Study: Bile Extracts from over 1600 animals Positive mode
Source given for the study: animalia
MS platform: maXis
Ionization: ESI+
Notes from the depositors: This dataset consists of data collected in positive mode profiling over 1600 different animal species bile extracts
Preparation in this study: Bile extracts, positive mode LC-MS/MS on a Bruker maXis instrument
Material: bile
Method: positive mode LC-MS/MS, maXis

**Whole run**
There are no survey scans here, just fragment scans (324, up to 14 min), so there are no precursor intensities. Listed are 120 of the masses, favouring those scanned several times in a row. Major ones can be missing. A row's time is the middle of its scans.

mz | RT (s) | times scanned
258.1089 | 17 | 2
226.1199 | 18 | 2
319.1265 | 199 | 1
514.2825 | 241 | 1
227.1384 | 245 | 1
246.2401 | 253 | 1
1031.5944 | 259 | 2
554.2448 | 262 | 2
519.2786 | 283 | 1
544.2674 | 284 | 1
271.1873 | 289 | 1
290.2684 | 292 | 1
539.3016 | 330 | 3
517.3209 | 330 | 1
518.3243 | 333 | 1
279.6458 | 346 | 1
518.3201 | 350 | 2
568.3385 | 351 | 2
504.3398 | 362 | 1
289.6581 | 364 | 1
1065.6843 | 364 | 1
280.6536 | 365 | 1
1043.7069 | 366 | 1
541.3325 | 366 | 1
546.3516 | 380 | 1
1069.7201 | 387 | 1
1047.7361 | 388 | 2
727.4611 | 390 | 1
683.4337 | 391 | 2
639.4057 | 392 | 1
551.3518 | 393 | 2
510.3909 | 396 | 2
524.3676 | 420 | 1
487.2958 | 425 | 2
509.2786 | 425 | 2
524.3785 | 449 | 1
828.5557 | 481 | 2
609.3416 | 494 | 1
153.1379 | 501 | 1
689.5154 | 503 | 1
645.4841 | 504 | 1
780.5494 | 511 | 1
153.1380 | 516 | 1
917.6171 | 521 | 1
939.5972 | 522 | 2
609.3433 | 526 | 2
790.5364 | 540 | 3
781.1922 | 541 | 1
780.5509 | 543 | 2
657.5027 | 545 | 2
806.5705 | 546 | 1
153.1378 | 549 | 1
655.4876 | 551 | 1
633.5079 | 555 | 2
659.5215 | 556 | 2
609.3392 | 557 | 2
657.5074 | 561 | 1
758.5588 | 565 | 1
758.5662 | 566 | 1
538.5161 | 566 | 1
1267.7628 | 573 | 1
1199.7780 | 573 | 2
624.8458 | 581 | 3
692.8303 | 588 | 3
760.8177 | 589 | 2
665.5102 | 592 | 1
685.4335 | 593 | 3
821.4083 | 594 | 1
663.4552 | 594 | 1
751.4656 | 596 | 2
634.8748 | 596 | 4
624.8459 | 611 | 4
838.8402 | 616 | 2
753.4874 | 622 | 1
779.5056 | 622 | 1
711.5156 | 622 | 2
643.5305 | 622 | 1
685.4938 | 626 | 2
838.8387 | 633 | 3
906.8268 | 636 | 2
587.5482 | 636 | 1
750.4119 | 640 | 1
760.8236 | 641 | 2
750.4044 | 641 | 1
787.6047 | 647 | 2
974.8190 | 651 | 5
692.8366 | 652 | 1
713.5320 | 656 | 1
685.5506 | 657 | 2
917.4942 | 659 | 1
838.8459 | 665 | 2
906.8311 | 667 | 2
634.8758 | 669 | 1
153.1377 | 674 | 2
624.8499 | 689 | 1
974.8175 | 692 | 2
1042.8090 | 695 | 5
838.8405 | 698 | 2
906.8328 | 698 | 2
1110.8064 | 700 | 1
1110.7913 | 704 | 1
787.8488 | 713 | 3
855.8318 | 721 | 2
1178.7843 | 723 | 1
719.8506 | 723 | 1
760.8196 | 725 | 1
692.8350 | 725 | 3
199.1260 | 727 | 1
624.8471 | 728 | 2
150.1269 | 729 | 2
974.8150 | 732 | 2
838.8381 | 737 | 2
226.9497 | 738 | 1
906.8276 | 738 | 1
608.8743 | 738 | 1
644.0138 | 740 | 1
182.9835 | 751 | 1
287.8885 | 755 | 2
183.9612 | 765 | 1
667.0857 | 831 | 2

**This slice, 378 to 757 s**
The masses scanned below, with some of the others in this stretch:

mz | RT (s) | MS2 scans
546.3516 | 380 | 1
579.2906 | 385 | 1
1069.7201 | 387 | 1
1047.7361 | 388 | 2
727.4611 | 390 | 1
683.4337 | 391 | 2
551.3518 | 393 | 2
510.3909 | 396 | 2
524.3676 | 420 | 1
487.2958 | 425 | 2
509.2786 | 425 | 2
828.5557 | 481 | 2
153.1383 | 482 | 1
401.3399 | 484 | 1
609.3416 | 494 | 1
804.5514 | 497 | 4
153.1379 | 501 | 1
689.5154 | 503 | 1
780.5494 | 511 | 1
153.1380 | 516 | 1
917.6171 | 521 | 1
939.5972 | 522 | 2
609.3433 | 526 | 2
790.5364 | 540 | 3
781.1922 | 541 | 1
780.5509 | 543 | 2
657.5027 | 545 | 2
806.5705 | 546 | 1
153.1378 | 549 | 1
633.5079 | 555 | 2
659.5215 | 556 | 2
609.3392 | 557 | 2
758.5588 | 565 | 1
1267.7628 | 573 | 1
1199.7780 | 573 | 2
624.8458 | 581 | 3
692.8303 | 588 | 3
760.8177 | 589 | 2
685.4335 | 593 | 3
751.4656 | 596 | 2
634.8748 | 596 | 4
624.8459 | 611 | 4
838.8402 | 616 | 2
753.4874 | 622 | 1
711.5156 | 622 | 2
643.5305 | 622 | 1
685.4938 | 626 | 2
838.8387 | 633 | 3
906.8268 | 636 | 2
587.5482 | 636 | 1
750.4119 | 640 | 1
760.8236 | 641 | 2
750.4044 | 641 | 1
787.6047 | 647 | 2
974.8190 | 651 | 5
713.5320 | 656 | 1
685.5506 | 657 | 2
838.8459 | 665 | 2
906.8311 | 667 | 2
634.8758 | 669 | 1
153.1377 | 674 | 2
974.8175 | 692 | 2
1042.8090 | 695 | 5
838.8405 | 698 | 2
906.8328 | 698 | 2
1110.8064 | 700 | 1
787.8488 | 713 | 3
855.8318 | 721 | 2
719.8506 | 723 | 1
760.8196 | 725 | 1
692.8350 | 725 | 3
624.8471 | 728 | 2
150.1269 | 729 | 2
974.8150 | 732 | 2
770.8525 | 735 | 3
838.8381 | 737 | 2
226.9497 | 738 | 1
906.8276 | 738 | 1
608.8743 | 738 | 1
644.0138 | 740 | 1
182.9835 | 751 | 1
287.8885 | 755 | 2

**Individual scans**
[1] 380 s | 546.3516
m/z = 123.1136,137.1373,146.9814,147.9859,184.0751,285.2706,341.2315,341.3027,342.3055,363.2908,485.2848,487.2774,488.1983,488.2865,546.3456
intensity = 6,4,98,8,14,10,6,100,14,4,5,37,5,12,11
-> Likely the lipid LPC 18:0 (C26H54NO7P, [M+Na]+).
Peak assignments: m/z 546.3456 C26H54NNaO7P+ precursor; m/z 487.2774 C23H45NaO7P+ (C3H9N lost); m/z 363.2908 C23H39O3+; m/z 341.3027 C21H41O3+; m/z 184.0751 C12H10NO+; m/z 146.9814 C2H5NaO4P+

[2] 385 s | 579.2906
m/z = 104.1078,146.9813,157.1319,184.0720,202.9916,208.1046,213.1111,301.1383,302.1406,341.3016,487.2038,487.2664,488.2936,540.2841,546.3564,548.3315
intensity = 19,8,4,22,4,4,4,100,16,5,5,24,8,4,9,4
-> Tentative composition C32H44NaO8+. A better scan would help confirm this.
Peak assignments: m/z 301.1383 C16H22NaO4+

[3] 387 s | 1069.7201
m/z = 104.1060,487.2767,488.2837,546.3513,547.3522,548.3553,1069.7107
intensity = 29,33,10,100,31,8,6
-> The ion is C52H108N2NaO14P2+. Some main peaks are unassigned, so the spectrum may be mixed.

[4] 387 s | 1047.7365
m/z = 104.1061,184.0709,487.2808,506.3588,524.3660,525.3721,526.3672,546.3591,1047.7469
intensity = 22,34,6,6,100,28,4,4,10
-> The ion is C52H109N2O14P2+. Some main peaks are unassigned, so the spectrum may be mixed.

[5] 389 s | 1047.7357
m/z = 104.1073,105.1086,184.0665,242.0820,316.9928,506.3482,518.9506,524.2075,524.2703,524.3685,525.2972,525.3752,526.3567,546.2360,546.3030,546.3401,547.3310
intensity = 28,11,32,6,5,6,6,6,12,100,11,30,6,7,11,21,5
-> The ion is C52H109N2O14P2+. A better scan would help confirm this. Some main peaks are unassigned, so the spectrum may be mixed.

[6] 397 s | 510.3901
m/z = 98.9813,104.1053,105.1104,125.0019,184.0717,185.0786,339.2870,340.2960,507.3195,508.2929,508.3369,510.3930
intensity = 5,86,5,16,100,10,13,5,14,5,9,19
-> C26H57NO6P+; most likely C26H56NO6P as [M+H]+. No structure assigned. Likely class: Glycerophospholipids. A better scan would help confirm this.
Peak assignments: m/z 510.3930 C26H57NO6P+ precursor; m/z 184.0717 C5H15NO4P+; m/z 104.1053 C5H14NO+

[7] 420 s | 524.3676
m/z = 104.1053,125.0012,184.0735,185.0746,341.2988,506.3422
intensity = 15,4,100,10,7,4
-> Level 3: LPC 18:0 | C26H54NO7P | [M+H]+.
Peak assignments: m/z 184.0735 C5H15NO4P+; m/z 125.0012 C2H6O4P+; m/z 104.1053 C5H14NO+

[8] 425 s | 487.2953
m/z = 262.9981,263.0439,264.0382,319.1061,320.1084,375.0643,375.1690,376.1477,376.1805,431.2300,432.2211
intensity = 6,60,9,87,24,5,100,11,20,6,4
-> Tentatively CC(C)(C)c1cc2c(c(C(C)(C)C)c1)OP(=O)(O)Oc1c(cc(C(C)(C)C)cc1C(C)(C)C)C2 (C29H43O4P, [M+H]+).
Possible structures for C29H43O4P [M+H]+ (probability): CC(C)(C)c1cc2c(c(C(C)(C)C)c1)OP(=O)(O)Oc1c(cc(C(C)(C)C)cc1C(C)(C)C)C2 (0.57); other (0.43)
Peak assignments: m/z 431.2300 C25H36O4P+ (C4H8 lost); m/z 375.1690 C21H28O4P+ (C8H16 lost); m/z 319.1061 C17H20O4P+ (C12H24 lost); m/z 263.0439 C13H12O4P+

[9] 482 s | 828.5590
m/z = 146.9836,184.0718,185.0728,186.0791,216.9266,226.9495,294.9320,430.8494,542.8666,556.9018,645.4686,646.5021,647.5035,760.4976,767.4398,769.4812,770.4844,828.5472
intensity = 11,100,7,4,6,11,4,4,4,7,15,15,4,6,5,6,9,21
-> C48H79NO8P+; most likely C48H78NO8P as [M+H]+. No structure assigned. Likely class: Glycerophospholipids. A better scan would help confirm this.
Peak assignments: m/z 828.5472 C48H79NO8P+ precursor; m/z 769.4812 C45H70O8P+ (C3H9N lost); m/z 184.0718 C5H15NO4P+; m/z 146.9836 C4H4O4P+

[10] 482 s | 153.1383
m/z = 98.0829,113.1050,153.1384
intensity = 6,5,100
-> The ion is C9H17N2+. Likely class: Azepanes. A better scan would help confirm this.

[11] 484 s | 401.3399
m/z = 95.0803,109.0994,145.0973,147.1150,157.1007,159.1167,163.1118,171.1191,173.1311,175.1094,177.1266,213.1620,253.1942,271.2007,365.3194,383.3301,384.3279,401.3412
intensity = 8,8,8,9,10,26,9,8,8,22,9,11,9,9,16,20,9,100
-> The ion is C27H45O2+. Likely class: Steroids and steroid derivatives.
Possible structures for C27H44O2 [M+H]+ (probability): 7-Oxocholesterol, CC(C)CCCC(C)C1CCC2C3C(=O)C=C4CC(O)CCC4(C)C3CCC12C (0.28); Calcidiol, C=C1CCC(O)CC1=CC=C1CCCC2(C)C1CCC2C(C)CCCC(C)(C)O (0.10); CC(C)CCCC(C)C1C2OC2C2C3CC=C4CC(O)CCC4(C)C3CCC12C (0.04); other (0.58)
Peak assignments: m/z 401.3412 C27H45O2+ precursor; m/z 383.3301 C27H43O+ (H2O lost); m/z 365.3194 C27H41+ (2 H2O lost); m/z 213.1620 C16H21+ (C11H24O2 lost); m/z 177.1266 C12H17O+; m/z 173.1311 C13H17+; m/z 163.1118 C11H15O+; m/z 159.1167 C12H15+; m/z 157.1007 C12H13+

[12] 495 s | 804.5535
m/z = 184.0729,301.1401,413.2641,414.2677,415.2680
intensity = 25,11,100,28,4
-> Likely the lipid PC 38:7 (C46H78NO8P, [M+H]+). A better scan would help confirm this.
Peak assignments: m/z 184.0729 C5H15NO4P+

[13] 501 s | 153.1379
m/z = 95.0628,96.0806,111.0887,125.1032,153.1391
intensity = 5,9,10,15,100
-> Tentative composition C9H17N2+. A better scan would help confirm this.

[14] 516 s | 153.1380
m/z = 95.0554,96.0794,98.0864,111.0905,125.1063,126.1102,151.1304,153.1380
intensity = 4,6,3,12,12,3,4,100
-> The ion is C9H17N2+. Likely class: Azepanes.
Peak assignments: m/z 153.1380 C9H17N2+ precursor; m/z 125.1063 C7H13N2+ (C2H4 lost); m/z 111.0905 C6H11N2+ (C3H6 lost); m/z 96.0794 C6H10N+ (C3H7N lost)

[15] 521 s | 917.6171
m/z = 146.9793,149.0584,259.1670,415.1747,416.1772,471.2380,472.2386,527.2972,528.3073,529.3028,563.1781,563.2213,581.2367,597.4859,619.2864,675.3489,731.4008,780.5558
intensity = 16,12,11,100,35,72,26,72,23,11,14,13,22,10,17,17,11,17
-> Tentatively CC(C)(C)c1cc(CCC(=O)OCC(CO)(COC(=O)CCc2cc(C(C)(C)C)c(O)c(C(C)(C)C)c2)COC(=O)CCc2cc(C(C)(C)C)c(O)c(C(C)(C)C)c2)cc(C(C)(C)C)c1O (C56H84O10, [M+H]+). A better scan would help confirm this.
Possible structures for C56H84O10 [M+H]+ (probability): CC(C)(C)c1cc(CCC(=O)OCC(CO)(COC(=O)CCc2cc(C(C)(C)C)c(O)c(C(C)(C)C)c2)COC(=O)CCc2cc(C(C)(C)C)c(O)c(C(C)(C)C)c2)cc(C(C)(C)C)c1O (0.68); other (0.32)
Peak assignments: m/z 675.3489 C40H51O9+; m/z 619.2864 C36H43O9+; m/z 597.4859 C39H65O4+; m/z 581.2367 C32H37O10+; m/z 563.2213 C32H35O9+; m/z 527.2972 C31H43O7+; m/z 471.2380 C27H35O7+; m/z 415.1747 C23H27O7+; m/z 259.1670 C17H23O2+; m/z 149.0584 C9H9O2+

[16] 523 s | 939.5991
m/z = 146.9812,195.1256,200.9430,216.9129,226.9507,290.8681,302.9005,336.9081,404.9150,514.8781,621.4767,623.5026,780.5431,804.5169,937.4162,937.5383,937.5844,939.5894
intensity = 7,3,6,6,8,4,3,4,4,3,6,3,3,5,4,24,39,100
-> Comes out with scan 15, and the two masses fit one molecule, C56H84O10, as [M+H]+ there and [M+Na]+ here. From this scan alone: Tentative composition C51H88O13P+. A better scan would help confirm this.

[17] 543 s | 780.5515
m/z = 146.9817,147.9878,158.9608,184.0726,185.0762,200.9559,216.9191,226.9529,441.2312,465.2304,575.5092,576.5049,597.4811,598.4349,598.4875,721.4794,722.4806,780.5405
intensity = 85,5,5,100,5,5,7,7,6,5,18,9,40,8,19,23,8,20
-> Tentative composition C42H80NNaO8P+. Likely class: Glycerophospholipids.
Peak assignments: m/z 721.4794 C39H71NaO8P+ (C3H9N lost); m/z 200.9559 C4H3NaO6P+; m/z 146.9817 C2H5NaO4P+

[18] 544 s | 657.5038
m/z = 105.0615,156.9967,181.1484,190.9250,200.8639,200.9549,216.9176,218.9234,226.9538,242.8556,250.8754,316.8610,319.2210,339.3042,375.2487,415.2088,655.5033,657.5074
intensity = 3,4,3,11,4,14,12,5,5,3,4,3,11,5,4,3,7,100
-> Tentative composition C39H70NaO6+. A better scan would help confirm this.

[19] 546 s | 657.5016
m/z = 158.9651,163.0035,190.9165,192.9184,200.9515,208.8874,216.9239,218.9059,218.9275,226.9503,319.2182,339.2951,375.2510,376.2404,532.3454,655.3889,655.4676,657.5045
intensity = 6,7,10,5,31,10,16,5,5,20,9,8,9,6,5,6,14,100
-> Tentative composition C39H70NaO6+. A better scan would help confirm this.

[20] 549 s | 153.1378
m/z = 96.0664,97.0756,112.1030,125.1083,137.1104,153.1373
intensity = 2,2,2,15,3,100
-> The ion is C9H17N2+.
Peak assignments: m/z 153.1373 C9H17N2+ precursor; m/z 125.1083 C7H13N2+ (C2H4 lost); m/z 97.0756 C5H9N2+ (C4H8 lost)

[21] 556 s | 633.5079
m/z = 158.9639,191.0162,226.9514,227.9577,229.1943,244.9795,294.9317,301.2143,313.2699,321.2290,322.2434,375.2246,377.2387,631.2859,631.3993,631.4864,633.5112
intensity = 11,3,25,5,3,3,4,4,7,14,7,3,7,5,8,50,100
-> The ion is C37H70NaO6+. A better scan would help confirm this.

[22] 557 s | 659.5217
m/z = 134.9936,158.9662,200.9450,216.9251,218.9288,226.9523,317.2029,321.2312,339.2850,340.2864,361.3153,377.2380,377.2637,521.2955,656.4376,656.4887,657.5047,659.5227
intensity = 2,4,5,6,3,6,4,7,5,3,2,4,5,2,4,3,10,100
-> The ion is C39H72NaO6+. A better scan would help confirm this.

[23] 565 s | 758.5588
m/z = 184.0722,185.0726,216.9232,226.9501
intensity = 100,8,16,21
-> C42H81NO8P+; most likely C42H80NO8P as [M+H]+. No structure assigned.
Peak assignments: m/z 184.0722 C5H15NO4P+

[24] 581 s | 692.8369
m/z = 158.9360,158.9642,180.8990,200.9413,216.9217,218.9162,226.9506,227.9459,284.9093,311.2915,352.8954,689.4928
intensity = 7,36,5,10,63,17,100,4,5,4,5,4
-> Likely inorganic or metal-containing ion.

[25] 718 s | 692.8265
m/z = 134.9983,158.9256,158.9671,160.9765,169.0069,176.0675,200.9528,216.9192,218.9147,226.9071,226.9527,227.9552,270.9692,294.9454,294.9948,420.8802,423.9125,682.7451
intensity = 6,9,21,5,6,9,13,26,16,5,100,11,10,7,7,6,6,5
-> Likely inorganic or metal-containing ion.

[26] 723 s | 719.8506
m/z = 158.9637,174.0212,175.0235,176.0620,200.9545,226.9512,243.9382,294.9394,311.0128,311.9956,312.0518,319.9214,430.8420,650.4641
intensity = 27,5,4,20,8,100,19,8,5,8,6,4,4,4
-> Probably not a sample metabolite as such: salt cluster ion, C9H9NO21Na11+.

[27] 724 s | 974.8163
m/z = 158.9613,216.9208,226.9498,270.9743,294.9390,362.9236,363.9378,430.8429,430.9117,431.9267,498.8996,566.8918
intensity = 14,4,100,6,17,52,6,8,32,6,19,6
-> Likely salt cluster ion.

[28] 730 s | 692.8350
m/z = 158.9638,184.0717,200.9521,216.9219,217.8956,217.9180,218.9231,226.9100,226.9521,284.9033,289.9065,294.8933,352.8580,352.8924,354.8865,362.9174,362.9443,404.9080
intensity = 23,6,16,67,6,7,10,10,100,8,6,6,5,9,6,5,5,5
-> Likely inorganic or metal-containing ion.

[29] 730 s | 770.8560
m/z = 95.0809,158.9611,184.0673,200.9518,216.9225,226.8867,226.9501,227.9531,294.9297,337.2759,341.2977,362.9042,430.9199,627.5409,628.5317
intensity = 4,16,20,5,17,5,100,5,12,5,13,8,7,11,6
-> Likely salt cluster ion. A better scan would help confirm this.

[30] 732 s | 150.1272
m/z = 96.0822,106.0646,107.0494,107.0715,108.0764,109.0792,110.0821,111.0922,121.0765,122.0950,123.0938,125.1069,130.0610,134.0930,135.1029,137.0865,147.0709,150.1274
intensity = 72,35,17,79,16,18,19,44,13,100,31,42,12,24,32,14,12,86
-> The ion is C10H16N+. A better scan would help confirm this.

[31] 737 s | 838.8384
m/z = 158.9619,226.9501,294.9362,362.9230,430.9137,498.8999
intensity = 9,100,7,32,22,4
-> Likely salt cluster ion.

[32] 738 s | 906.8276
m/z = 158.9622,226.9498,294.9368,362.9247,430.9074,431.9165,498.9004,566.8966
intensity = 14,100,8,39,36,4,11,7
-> Likely salt cluster ion.

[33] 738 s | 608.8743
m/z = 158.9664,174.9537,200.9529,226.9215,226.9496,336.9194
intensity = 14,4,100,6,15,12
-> Likely inorganic or metal-containing ion.

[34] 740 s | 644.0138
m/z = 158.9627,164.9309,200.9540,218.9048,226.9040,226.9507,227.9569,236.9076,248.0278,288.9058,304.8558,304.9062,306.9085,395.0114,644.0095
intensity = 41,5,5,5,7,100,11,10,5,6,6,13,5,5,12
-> Likely inorganic or metal-containing ion. A better scan would help confirm this.

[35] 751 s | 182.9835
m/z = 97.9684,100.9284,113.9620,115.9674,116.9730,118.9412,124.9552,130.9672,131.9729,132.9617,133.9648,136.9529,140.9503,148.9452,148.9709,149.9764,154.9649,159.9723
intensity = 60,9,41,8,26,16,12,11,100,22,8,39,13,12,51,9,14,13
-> Likely inorganic or metal-containing ion.

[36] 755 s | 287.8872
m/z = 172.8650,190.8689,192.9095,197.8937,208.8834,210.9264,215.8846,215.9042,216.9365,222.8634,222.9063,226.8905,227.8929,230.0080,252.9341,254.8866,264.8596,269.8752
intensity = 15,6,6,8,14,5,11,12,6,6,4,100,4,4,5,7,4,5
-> Likely inorganic or metal-containing ion. A better scan would help confirm this.

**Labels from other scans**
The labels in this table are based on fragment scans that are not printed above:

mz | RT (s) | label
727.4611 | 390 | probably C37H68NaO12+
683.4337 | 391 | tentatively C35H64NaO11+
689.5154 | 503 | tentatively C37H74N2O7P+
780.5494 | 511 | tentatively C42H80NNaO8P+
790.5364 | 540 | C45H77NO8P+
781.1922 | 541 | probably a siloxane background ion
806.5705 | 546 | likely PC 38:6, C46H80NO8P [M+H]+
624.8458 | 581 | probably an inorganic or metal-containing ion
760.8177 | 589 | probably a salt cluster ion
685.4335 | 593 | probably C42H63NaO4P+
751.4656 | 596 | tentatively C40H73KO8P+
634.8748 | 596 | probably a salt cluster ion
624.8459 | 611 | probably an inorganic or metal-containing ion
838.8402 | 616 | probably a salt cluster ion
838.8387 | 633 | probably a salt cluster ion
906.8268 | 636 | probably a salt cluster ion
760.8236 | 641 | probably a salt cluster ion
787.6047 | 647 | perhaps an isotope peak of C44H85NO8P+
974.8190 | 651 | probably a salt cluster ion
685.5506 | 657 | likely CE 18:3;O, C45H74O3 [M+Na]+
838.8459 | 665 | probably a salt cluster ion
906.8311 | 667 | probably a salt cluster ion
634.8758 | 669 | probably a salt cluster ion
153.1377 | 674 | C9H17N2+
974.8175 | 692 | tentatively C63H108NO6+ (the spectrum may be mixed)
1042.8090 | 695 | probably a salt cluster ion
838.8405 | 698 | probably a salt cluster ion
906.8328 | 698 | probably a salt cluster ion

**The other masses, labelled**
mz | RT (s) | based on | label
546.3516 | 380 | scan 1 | likely LPC 18:0, C26H54NO7P [M+Na]+
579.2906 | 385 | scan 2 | tentatively C32H44NaO8+
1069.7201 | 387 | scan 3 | probably C52H108N2NaO14P2+ (the spectrum may be mixed)
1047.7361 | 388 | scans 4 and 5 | probably C52H109N2O14P2+ (the spectrum may be mixed)
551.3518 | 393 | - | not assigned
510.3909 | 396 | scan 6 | probably C26H56NO6P [M+H]+
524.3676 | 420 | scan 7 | LPC 18:0, C26H54NO7P [M+H]+
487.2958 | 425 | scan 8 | tentatively CC(C)(C)c1cc2c(c(C(C)(C)C)c1)OP(=O)(O)Oc1c(cc(C(C)(C)C)cc1C(C)(C)C)C2, C29H43O4P [M+H]+, usually a lab contaminant
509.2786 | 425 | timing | probably [M+Na]+ of the molecule that gives 487.2958 (C29H43O4P), usually a lab contaminant
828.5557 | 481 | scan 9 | probably C48H78NO8P [M+H]+
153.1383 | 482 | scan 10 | probably C9H17N2+
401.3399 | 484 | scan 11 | C27H45O2+
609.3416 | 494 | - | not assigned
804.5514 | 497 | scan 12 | likely PC 38:7, C46H78NO8P [M+H]+
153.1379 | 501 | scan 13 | tentatively C9H17N2+
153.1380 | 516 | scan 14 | C9H17N2+
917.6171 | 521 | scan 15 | tentatively CC(C)(C)c1cc(CCC(=O)OCC(CO)(COC(=O)CCc2cc(C(C)(C)C)c(O)c(C(C)(C)C)c2)COC(=O)CCc2cc(C(C)(C)C)c(O)c(C(C)(C)C)c2)cc(C(C)(C)C)c1O, C56H84O10 [M+H]+, usually a lab contaminant
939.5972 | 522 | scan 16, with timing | tentatively C51H88O13P+, though it may just be [M+Na]+ of the molecule that gives 917.6171 (C56H84O10), usually a lab contaminant
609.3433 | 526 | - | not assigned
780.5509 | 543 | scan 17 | tentatively C42H80NNaO8P+
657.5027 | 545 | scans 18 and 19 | tentatively C39H70NaO6+
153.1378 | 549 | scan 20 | C9H17N2+
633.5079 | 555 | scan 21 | probably C37H70NaO6+
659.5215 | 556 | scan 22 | probably C39H72NaO6+
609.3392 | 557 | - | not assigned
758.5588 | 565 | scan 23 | probably C42H80NO8P [M+H]+
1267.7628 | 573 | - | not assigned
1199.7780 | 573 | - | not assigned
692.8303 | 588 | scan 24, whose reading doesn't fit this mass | not assigned
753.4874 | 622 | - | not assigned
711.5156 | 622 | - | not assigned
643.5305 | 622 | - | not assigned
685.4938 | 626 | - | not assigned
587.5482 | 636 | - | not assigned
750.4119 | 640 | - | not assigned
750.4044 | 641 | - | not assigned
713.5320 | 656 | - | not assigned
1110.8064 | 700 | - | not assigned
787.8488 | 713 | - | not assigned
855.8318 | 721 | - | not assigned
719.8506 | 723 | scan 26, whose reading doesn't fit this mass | not assigned
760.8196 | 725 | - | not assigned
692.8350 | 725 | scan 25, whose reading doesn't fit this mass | not assigned
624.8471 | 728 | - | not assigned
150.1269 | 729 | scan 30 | probably C10H16N+
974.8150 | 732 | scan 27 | probably a salt cluster ion
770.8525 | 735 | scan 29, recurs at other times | probably a salt cluster ion (perhaps background, or a peak's tail)
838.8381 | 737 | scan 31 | probably a salt cluster ion
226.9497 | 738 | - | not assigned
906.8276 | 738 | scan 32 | probably a salt cluster ion
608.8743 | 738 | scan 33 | probably an inorganic or metal-containing ion
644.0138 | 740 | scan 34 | probably an inorganic or metal-containing ion
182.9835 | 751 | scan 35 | probably an inorganic or metal-containing ion
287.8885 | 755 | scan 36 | probably an inorganic or metal-containing ion

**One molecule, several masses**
- At 425 s, 2 masses probably come from one molecule, tentatively CC(C)(C)c1cc2c(c(C(C)(C)C)c1)OP(=O)(O)Oc1c(cc(C(C)(C)C)cc1C(C)(C)C)C2 (C29H43O4P), usually a lab contaminant: 487.2958 [M+H]+ and 509.2786 [M+Na]+.